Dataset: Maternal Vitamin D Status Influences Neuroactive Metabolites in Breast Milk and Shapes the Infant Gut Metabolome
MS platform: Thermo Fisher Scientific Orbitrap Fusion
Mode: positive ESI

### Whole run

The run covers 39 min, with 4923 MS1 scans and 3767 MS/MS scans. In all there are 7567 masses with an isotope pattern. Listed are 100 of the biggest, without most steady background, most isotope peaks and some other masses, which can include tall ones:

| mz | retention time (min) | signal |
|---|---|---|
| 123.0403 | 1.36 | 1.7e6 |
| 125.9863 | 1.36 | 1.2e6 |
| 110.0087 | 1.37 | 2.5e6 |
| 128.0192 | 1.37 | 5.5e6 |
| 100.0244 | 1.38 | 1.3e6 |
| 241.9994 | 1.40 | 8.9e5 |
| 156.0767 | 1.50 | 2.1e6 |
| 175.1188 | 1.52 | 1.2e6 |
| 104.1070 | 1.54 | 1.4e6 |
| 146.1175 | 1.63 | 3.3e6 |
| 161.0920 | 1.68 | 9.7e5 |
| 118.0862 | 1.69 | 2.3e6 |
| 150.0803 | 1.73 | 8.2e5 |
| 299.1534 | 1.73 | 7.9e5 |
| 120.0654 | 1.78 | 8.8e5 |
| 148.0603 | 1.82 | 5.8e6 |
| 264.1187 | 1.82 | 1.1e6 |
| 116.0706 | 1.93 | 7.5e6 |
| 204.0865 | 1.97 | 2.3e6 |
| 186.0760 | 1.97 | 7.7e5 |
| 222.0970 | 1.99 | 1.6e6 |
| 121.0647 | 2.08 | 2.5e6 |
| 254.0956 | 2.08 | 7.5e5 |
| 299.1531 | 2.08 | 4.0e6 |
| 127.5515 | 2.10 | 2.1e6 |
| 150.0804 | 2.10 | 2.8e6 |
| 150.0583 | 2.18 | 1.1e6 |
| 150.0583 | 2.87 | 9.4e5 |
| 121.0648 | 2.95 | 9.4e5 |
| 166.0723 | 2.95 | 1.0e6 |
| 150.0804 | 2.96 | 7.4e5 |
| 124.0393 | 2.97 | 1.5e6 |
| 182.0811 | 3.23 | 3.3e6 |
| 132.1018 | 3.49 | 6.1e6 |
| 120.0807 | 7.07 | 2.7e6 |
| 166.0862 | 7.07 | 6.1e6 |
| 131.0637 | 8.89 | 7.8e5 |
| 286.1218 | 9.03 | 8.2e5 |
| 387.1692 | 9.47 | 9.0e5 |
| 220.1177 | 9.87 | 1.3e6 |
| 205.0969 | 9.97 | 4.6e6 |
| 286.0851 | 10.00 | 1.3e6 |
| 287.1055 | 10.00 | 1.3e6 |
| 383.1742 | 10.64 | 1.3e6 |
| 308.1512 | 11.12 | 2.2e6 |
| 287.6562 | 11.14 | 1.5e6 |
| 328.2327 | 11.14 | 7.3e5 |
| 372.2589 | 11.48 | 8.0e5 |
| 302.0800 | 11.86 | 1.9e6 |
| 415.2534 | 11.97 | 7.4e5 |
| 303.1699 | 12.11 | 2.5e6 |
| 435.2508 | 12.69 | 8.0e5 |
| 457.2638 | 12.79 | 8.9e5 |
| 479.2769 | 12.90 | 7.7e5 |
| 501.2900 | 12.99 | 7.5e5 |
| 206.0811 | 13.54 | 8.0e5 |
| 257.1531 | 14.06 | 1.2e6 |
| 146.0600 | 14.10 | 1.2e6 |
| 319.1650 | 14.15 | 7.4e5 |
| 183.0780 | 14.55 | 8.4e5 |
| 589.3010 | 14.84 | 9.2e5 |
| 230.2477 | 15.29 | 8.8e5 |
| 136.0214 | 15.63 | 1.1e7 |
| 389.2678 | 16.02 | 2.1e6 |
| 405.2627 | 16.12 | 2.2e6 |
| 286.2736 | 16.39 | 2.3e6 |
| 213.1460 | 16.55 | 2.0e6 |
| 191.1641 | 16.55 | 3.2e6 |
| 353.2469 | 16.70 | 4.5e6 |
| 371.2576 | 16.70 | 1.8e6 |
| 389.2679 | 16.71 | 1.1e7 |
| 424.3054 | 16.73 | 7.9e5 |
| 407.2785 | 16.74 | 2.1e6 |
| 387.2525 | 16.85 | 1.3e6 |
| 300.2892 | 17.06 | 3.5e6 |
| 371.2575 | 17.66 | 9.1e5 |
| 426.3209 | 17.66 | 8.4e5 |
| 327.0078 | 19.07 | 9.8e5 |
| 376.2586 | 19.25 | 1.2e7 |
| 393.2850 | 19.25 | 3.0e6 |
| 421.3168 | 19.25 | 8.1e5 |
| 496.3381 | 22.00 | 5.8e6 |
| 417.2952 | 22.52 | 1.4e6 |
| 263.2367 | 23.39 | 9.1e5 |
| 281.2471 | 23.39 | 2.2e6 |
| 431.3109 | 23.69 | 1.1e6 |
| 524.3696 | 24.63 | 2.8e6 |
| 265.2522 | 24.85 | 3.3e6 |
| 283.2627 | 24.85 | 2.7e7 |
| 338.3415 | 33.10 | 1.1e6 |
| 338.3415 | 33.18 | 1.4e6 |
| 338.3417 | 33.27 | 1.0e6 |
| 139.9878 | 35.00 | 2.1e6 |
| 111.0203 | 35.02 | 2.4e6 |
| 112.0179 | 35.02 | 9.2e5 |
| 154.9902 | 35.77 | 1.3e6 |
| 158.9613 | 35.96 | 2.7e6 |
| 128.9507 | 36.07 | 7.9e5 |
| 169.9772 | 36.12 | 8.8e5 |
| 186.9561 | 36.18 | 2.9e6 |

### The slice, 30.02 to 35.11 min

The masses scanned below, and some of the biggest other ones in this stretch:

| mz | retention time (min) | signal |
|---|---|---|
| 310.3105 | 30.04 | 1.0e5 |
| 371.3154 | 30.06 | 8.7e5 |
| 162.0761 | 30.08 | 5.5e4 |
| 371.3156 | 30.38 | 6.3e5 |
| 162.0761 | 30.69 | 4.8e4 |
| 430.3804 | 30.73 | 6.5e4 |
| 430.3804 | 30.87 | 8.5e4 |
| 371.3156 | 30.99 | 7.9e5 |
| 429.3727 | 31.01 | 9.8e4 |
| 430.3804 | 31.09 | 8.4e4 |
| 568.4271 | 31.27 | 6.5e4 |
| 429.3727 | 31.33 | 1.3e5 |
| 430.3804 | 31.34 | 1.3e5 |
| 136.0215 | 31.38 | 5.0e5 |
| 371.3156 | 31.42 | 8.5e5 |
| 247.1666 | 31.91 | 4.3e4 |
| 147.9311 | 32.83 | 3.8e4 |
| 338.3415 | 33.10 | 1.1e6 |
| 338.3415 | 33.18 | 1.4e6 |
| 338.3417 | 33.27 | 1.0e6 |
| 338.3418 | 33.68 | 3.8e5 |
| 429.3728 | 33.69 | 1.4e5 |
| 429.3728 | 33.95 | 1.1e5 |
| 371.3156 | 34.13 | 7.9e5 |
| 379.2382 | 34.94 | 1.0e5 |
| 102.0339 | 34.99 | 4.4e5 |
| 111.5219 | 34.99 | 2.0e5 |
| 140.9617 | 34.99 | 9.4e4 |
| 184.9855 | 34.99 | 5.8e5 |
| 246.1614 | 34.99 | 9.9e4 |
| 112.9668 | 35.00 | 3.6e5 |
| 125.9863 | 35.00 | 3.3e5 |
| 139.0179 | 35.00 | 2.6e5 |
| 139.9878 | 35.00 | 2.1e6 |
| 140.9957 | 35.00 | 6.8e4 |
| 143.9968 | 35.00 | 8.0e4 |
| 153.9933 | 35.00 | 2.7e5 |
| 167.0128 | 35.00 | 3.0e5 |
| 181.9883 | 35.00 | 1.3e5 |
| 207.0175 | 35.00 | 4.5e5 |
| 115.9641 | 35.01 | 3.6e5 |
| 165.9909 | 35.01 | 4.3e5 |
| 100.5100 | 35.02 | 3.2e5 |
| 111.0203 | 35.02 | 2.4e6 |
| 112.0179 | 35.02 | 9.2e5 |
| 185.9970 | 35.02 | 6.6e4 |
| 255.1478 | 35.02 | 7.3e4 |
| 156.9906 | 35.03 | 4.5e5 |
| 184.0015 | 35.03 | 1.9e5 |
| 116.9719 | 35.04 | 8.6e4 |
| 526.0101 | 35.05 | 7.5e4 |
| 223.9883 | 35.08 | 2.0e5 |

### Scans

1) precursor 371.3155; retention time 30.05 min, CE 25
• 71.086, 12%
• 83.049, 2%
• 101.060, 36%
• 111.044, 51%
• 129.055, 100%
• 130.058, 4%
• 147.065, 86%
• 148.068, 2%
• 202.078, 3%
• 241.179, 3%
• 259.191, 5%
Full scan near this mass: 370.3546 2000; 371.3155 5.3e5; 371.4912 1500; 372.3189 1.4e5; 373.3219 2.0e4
C22H42O4, seen as [M+H]+. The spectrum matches Di(2-ethylhexyl) adipate, CCCCC(CC)COC(=O)CCCCC(=O)OCC(CC)CCCC (MSI level 2). Class: Fatty Acyls.
Peak assignments:
71.086 C5H11+
101.060 C5H9O2+
111.044 C6H7O2+
129.055 C6H9O3+
147.065 C6H11O4+
241.179 C14H25O3+ (piece *C(=O)CCCCC(=O)OCC(CC)CCCC)
259.191 C14H27O4+ (piece *OC(=O)CCCCC(=O)OCC(CC)CCCC)

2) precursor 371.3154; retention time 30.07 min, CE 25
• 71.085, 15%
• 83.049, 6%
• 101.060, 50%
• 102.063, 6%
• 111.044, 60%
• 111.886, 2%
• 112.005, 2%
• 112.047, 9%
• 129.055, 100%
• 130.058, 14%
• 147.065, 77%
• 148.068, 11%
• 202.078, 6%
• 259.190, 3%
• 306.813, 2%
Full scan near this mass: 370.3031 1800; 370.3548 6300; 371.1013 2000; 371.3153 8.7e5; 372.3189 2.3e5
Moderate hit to Di(2-ethylhexyl) adipate, CCCCC(CC)COC(=O)CCCCC(=O)OCC(CC)CCCC; C22H42O4 as [M+H]+. The formula is firmer than the structure. Class: Lipids and lipid-like molecules > Fatty Acyls.
Peak assignments:
71.085 C5H11+
83.049 C5H7O+
101.060 C5H9O2+
111.044 C6H7O2+
129.055 C6H9O3+
147.065 C6H11O4+
259.190 C14H27O4+

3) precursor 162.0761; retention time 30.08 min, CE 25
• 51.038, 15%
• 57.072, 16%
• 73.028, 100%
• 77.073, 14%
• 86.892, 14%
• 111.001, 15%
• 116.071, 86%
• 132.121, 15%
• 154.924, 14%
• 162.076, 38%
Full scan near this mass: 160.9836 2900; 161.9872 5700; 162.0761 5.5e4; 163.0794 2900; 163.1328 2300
The ion is C6H12NO4+.
Peak assignments:
73.028 C3H5O2+ (C3H7NO2 lost)
116.071 C5H10NO2+ (CH2O2 lost)
162.076 precursor

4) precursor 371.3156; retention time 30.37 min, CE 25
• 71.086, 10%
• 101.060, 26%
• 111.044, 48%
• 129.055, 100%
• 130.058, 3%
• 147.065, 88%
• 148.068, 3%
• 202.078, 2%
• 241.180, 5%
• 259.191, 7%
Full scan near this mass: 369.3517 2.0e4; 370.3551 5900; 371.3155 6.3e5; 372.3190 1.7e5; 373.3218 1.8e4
Neutral formula C22H42O4 ([M+H]+); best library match Di(2-ethylhexyl) adipate, SMILES CCCCC(CC)COC(=O)CCCCC(=O)OCC(CC)CCCC. (Lipids and lipid-like molecules / Fatty Acyls).
Peak assignments:
71.086 C5H11+
101.060 C5H9O2+
111.044 C6H7O2+
129.055 C6H9O3+
147.065 C6H11O4+
241.180 C14H25O3+ (piece *C(=O)CCCCC(=O)OCC(CC)CCCC)
259.191 C14H27O4+ (piece *OC(=O)CCCCC(=O)OCC(CC)CCCC)

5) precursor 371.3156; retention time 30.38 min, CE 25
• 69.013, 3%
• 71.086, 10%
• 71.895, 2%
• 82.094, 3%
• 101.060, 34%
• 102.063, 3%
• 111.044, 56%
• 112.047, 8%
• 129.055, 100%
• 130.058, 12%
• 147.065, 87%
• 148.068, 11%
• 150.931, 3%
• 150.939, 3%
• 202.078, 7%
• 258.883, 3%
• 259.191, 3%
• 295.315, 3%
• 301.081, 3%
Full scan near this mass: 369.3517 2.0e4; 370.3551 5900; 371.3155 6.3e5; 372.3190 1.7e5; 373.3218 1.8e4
Level 3: C22H42O4 | [M+H]+ | Di(2-ethylhexyl) adipate or isomer | C(CCCC(=O)OCC(CC)CCCC)C(=O)OCC(CC)CCCC. Belongs to Lipids and lipid-like molecules / Fatty Acyls.
Peak assignments:
71.086 C5H11+
101.060 C5H9O2+
111.044 C6H7O2+
129.055 C6H9O3+
147.065 C6H11O4+
259.191 C14H27O4+

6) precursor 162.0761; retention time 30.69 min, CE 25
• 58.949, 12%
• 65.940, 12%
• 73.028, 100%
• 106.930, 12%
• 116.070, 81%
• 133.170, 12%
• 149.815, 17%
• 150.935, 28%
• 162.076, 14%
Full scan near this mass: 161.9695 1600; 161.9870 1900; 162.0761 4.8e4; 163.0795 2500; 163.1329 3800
The ion is C6H12NO4+. This scan alone may not settle the call.
Peak assignments:
73.028 C3H5O2+ (C3H7NO2 lost)
116.070 C5H10NO2+ (CH2O2 lost)
162.076 precursor

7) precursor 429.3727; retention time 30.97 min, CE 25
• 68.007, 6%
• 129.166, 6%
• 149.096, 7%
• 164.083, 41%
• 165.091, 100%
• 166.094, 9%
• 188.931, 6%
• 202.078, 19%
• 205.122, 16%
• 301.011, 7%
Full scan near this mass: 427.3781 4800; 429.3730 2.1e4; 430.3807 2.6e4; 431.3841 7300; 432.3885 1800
C29H49O2+; most likely C29H48O2 as [M+H]+. No structure assigned. Likely class: Prenol lipids.
Structure candidates for C29H48O2 [M+H]+, most likely first:
CC(=CCCC(C)CCCC1(C)CCc2c(C)c(O)c(C)c(C)c2O1)CCCC(C)C (0.19)
Cc1c(C)c2c(c(C)c1O)CCC(C)(CCCC(C)CCCC(C)CCC1CC1C)O2 (0.04)
other (0.77)
Peak assignments:
149.096 C10H13O+
164.083 C10H12O2+•
165.091 C10H13O2+
205.122 C13H17O2+

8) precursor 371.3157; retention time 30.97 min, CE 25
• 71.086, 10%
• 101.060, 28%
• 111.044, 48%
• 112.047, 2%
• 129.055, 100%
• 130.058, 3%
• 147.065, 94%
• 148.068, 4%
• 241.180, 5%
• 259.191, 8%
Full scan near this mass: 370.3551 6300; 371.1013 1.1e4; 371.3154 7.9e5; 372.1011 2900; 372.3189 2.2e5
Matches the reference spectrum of Di(2-ethylhexyl) adipate. Formula C22H42O4, ion [M+H]+, structure CCCCC(CC)COC(=O)CCCCC(=O)OCC(CC)CCCC. Class: Lipids and lipid-like molecules > Fatty Acyls.
Peak assignments:
71.086 C5H11+
101.060 C5H9O2+
111.044 C6H7O2+
129.055 C6H9O3+
147.065 C6H11O4+
241.180 C14H25O3+ (piece *C(=O)CCCCC(=O)OCC(CC)CCCC)
259.191 C14H27O4+ (piece *OC(=O)CCCCC(=O)OCC(CC)CCCC)

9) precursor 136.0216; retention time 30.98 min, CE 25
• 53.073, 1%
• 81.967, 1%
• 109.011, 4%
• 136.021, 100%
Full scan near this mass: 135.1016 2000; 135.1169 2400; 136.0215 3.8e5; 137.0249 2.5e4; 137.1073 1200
The ion is C7H6NS+.
Peak assignments:
109.011 C6H5S+ (HCN lost)
136.021 precursor

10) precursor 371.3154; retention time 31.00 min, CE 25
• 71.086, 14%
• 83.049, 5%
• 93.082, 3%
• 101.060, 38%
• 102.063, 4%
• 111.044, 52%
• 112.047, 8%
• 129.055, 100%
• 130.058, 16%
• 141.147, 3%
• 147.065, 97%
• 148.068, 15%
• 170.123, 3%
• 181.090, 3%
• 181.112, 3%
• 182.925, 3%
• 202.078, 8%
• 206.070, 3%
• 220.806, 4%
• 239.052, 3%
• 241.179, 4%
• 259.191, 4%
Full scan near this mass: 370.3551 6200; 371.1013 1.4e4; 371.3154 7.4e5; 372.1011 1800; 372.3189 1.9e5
C22H42O4, [M+H]+: Di(2-ethylhexyl) adipate or an isomer (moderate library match). CCCCC(CC)COC(=O)CCCCC(=O)OCC(CC)CCCC. Compound class: Fatty Acyls.
Peak assignments:
71.086 C5H11+
101.060 C5H9O2+
111.044 C6H7O2+
129.055 C6H9O3+
147.065 C6H11O4+
241.179 C14H25O3+
259.191 C14H27O4+

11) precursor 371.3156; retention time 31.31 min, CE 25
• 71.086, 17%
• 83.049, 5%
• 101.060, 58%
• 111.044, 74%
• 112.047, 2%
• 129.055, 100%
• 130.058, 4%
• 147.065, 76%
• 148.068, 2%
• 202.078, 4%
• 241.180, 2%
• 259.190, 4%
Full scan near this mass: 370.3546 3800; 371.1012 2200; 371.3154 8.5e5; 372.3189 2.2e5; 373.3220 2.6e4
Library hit: Di(2-ethylhexyl) adipate; C22H42O4; [M+H]+; CCCCC(CC)COC(=O)CCCCC(=O)OCC(CC)CCCC. Compound class: Lipids and lipid-like molecules > Fatty Acyls.
Peak assignments:
71.086 C5H11+
83.049 C5H7O+
101.060 C5H9O2+
111.044 C6H7O2+
129.055 C6H9O3+
147.065 C6H11O4+
241.180 C14H25O3+ (piece *C(=O)CCCCC(=O)OCC(CC)CCCC)
259.190 C14H27O4+ (piece *OC(=O)CCCCC(=O)OCC(CC)CCCC)

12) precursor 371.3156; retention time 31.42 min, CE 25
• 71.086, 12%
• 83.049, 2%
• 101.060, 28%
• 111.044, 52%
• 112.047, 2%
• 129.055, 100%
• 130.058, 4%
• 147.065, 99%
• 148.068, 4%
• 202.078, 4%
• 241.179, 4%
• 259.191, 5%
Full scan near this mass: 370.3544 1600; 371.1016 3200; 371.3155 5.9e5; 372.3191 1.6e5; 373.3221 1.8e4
Di(2-ethylhexyl) adipate, C22H42O4, [M+H]+, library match (level 2). SMILES CCCCC(CC)COC(=O)CCCCC(=O)OCC(CC)CCCC. (Lipids and lipid-like molecules / Fatty Acyls).
Peak assignments:
71.086 C5H11+
101.060 C5H9O2+
111.044 C6H7O2+
129.055 C6H9O3+
147.065 C6H11O4+
241.179 C14H25O3+ (piece *C(=O)CCCCC(=O)OCC(CC)CCCC)
259.191 C14H27O4+ (piece *OC(=O)CCCCC(=O)OCC(CC)CCCC)

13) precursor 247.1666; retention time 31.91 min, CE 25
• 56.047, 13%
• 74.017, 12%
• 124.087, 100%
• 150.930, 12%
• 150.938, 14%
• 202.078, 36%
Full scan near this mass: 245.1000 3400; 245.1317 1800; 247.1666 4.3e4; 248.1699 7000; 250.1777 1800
C12H19N6+; most likely C6H9N3 as [2M+H]+. No structure assigned. This ion alone may not settle the call.
Peak assignments:
124.087 C6H10N3+

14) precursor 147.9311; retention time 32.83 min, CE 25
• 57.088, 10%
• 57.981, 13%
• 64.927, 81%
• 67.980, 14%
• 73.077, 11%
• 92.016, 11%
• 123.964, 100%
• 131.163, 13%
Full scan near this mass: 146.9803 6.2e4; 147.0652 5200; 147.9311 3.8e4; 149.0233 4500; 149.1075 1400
Likely inorganic or metal-containing ion.

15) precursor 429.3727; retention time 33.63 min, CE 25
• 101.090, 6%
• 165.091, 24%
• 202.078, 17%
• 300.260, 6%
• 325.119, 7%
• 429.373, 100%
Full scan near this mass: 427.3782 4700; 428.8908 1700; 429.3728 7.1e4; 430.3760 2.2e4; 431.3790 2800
Candidate ion formulas, none certain: C29H49O2+, score 0.44. Small ions: 165.091 C10H13O2+.

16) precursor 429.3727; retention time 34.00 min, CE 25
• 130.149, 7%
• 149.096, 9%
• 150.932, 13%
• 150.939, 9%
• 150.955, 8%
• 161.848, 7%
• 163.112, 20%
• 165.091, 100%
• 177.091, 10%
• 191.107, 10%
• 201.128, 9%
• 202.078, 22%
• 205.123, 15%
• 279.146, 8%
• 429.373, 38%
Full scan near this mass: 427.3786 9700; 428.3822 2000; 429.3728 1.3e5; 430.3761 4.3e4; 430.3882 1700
The ion is C29H49O2+.
Peak assignments:
149.096 C10H13O+
163.112 C11H15O+
165.091 C10H13O2+
177.091 C11H13O2+
191.107 C12H15O2+
201.128 C14H17O+
205.123 C13H17O2+
429.373 precursor

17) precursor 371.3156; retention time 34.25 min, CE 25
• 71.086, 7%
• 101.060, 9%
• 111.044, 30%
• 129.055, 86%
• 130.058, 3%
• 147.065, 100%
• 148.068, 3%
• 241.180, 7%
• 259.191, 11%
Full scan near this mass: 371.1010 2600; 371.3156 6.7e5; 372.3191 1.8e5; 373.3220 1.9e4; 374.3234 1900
C22H43O4+; most likely C22H42O4 as [M+H]+. No structure assigned. Likely class: Fatty Acyls.
Peak assignments:
71.086 C5H11+
101.060 C5H9O2+
111.044 C6H7O2+
129.055 C6H9O3+
147.065 C6H11O4+
241.180 C14H25O3+
259.191 C14H27O4+

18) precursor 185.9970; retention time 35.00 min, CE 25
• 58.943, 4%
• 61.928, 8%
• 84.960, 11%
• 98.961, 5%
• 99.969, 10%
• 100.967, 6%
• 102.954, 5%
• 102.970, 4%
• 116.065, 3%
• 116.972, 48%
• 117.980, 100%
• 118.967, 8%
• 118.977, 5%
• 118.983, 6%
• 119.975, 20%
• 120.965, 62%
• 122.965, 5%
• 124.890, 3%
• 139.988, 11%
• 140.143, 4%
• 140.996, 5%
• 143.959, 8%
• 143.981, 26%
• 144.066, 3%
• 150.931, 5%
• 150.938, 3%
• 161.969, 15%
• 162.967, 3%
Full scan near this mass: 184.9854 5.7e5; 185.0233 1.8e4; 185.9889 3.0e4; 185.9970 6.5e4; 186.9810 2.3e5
Likely inorganic or metal-containing ion.

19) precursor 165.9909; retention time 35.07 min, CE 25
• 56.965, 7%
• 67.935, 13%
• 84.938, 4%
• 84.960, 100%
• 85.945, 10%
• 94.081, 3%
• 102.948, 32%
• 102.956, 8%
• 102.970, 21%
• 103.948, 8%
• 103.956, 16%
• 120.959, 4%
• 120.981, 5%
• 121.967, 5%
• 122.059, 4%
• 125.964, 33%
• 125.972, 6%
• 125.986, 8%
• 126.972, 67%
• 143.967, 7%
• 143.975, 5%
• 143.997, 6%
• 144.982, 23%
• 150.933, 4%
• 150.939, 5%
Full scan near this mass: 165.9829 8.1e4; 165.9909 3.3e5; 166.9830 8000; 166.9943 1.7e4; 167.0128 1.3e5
Likely inorganic or metal-containing ion.

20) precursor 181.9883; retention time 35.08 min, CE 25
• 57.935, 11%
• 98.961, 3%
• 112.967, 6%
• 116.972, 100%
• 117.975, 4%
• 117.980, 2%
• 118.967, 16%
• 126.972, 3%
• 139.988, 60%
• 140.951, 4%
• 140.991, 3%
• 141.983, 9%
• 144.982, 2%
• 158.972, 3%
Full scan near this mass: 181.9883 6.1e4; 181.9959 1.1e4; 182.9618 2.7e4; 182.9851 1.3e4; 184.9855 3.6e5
Likely inorganic or metal-containing ion.

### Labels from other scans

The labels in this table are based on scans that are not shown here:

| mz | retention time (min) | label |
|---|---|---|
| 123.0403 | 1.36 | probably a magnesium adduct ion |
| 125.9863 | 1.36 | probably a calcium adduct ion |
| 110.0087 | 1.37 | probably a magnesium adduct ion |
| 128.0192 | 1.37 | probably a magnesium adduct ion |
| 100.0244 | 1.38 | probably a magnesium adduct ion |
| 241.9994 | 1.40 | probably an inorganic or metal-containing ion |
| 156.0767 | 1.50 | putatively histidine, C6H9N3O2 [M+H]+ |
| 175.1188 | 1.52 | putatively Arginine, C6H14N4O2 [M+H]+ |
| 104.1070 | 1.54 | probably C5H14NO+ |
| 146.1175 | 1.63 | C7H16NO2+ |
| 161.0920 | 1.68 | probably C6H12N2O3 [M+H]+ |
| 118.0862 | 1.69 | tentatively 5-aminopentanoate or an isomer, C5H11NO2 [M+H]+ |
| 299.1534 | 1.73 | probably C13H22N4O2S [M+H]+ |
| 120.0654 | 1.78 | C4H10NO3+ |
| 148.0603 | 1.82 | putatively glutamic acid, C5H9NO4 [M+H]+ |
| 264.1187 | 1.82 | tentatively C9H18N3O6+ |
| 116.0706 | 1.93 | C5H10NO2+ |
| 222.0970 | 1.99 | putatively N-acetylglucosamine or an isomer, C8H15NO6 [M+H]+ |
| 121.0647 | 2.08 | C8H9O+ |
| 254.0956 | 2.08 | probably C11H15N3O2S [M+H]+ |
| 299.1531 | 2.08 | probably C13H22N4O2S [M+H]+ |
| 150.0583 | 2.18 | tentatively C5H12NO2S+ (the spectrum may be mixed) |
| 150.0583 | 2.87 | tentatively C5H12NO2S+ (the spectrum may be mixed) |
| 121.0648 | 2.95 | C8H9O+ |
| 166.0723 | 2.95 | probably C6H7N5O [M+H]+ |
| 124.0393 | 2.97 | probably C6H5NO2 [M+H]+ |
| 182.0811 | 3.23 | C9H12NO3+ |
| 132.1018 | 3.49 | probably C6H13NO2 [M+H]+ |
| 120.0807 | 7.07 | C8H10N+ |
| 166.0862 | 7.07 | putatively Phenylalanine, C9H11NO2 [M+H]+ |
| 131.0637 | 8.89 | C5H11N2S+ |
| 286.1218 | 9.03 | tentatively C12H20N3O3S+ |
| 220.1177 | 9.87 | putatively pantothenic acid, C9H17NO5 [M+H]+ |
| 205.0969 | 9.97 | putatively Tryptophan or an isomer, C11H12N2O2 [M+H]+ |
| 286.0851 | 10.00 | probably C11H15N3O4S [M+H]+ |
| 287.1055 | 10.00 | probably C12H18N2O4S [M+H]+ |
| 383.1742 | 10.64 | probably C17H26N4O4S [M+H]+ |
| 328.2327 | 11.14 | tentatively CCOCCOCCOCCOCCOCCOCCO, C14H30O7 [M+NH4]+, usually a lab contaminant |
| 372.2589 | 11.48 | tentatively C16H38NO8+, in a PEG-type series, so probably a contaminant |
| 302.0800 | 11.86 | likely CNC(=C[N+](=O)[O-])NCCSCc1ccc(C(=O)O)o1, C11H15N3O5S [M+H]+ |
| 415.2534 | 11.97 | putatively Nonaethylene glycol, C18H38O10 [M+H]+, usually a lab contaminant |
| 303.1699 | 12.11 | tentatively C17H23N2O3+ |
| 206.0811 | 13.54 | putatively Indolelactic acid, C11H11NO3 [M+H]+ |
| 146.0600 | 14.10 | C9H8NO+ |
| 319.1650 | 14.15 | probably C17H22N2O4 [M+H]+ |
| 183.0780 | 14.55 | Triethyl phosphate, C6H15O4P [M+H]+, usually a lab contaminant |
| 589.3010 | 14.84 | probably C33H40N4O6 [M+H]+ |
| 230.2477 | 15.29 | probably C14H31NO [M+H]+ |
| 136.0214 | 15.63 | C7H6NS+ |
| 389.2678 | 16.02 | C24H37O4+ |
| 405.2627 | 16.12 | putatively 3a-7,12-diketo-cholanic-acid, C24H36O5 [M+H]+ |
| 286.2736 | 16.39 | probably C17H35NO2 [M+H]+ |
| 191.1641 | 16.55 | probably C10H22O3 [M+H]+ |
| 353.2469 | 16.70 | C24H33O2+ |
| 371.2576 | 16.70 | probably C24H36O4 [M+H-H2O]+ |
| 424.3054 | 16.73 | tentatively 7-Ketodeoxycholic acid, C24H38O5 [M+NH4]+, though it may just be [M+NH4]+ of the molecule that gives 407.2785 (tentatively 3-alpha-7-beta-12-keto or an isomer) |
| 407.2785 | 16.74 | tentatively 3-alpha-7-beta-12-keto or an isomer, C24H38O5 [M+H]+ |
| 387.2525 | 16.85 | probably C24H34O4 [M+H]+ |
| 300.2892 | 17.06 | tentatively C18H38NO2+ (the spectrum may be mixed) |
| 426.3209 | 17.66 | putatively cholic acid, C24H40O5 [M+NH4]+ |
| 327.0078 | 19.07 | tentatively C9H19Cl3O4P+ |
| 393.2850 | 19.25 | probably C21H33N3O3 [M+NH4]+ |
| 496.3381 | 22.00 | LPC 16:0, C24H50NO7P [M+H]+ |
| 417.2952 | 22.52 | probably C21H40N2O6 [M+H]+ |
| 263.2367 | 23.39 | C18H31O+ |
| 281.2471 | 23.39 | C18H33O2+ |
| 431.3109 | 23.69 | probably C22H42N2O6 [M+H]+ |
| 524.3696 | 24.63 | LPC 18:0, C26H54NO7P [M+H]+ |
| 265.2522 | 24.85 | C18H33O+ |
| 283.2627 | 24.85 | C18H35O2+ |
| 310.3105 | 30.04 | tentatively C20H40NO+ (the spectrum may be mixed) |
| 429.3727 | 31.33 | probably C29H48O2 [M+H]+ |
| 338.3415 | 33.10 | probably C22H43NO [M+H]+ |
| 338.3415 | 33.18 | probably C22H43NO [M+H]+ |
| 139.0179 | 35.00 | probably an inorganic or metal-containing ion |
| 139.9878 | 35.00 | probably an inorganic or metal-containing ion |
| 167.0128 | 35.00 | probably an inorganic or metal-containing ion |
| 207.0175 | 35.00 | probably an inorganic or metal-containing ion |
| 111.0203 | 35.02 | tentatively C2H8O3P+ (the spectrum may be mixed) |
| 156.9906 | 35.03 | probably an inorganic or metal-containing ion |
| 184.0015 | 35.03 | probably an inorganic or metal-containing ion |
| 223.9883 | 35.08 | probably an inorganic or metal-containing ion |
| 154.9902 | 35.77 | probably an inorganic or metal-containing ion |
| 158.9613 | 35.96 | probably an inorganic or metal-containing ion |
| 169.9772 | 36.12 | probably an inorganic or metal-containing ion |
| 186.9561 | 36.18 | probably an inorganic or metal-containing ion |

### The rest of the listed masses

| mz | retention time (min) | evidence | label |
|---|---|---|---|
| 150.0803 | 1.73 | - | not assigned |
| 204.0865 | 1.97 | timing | probably [M+H-H2O]+ of the molecule that gives 222.0970 (putatively N-acetylglucosamine or an isomer) |
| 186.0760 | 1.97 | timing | probably [M+H-2H2O]+ of the molecule that gives 222.0970 (putatively N-acetylglucosamine or an isomer) |
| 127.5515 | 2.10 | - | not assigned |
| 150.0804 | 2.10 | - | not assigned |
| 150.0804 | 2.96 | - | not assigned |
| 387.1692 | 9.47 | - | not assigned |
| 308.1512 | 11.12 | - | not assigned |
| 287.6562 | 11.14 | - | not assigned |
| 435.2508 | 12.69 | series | probably a PEG-type polymer or detergent, one of a series with steps of C2H4O |
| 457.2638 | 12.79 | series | probably a PEG-type polymer or detergent, one of a series with steps of C2H4O |
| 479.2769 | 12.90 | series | probably a PEG-type polymer or detergent, one of a series with steps of C2H4O |
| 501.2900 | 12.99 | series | probably a PEG-type polymer or detergent, one of a series with steps of C2H4O |
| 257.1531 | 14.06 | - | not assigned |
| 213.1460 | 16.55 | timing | probably [M+Na]+ of the molecule that gives 191.1641 (C10H22O3) |
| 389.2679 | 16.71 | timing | probably [M+H-H2O]+ of the molecule that gives 407.2785 (tentatively 3-alpha-7-beta-12-keto or an isomer) |
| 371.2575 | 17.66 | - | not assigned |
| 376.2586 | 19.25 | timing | probably [M+H]+ of the molecule that gives 393.2850 (C21H33N3O3) |
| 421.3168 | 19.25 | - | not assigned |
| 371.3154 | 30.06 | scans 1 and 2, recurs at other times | putatively Di(2-ethylhexyl) adipate, C22H42O4 [M+H]+, usually a lab contaminant (perhaps background, or a peak's tail) |
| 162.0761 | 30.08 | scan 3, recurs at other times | C6H12NO4+ (perhaps background, or a peak's tail) |
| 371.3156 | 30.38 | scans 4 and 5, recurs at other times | putatively Di(2-ethylhexyl) adipate, C22H42O4 [M+H]+, usually a lab contaminant (perhaps background, or a peak's tail) |
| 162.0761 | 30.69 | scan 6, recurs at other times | probably C6H12NO4+ (perhaps background, or a peak's tail) |
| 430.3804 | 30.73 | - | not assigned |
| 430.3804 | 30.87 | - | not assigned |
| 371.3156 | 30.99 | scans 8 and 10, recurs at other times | putatively Di(2-ethylhexyl) adipate, C22H42O4 [M+H]+, usually a lab contaminant (perhaps background, or a peak's tail) |
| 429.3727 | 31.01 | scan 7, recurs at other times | probably C29H48O2 [M+H]+ (perhaps background, or a peak's tail) |
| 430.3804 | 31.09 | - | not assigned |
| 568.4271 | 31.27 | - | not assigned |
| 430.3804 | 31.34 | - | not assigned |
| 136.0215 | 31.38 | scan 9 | C7H6NS+ |
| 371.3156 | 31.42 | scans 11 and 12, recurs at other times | putatively Di(2-ethylhexyl) adipate, C22H42O4 [M+H]+, usually a lab contaminant (perhaps background, or a peak's tail) |
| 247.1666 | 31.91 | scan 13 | probably C6H9N3 [2M+H]+ |
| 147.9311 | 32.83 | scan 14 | probably an inorganic or metal-containing ion |
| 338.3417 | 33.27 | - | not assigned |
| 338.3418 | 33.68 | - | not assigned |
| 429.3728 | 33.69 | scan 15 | not assigned |
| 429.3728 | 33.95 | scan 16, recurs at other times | C29H49O2+ (perhaps background, or a peak's tail) |
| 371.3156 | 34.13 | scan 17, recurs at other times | probably C22H42O4 [M+H]+ (perhaps background, or a peak's tail) |
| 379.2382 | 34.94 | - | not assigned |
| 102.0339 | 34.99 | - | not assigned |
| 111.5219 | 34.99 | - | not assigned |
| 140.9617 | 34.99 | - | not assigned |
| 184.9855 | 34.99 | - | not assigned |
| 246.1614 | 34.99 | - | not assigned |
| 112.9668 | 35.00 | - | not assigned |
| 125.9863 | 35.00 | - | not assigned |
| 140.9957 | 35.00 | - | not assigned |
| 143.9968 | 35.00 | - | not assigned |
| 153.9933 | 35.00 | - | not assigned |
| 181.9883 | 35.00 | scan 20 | probably an inorganic or metal-containing ion |
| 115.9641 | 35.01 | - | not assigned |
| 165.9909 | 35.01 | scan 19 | probably an inorganic or metal-containing ion |
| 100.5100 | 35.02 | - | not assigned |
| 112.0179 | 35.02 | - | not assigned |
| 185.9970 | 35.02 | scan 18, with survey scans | probably an isotope peak of 184.0015 |
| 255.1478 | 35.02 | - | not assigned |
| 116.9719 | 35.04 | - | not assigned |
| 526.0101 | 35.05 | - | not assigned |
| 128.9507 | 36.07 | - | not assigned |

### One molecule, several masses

- At 1.99 min, 3 masses probably come from one molecule, putatively N-acetylglucosamine or an isomer (C8H15NO6): 222.0970 [M+H]+, 204.0865 [M+H-H2O]+ and 186.0760 [M+H-2H2O]+.
- At 16.55 min, 2 masses probably come from one molecule, C10H22O3: 191.1641 [M+H]+ and 213.1460 [M+Na]+.
- At 16.74 min, 2 masses probably come from one molecule, tentatively 3-alpha-7-beta-12-keto or an isomer (C24H38O5): 407.2785 [M+H]+ and 389.2679 [M+H-H2O]+.
- At 19.25 min, 2 masses probably come from one molecule, C21H33N3O3: 393.2850 [M+NH4]+ and 376.2586 [M+H]+.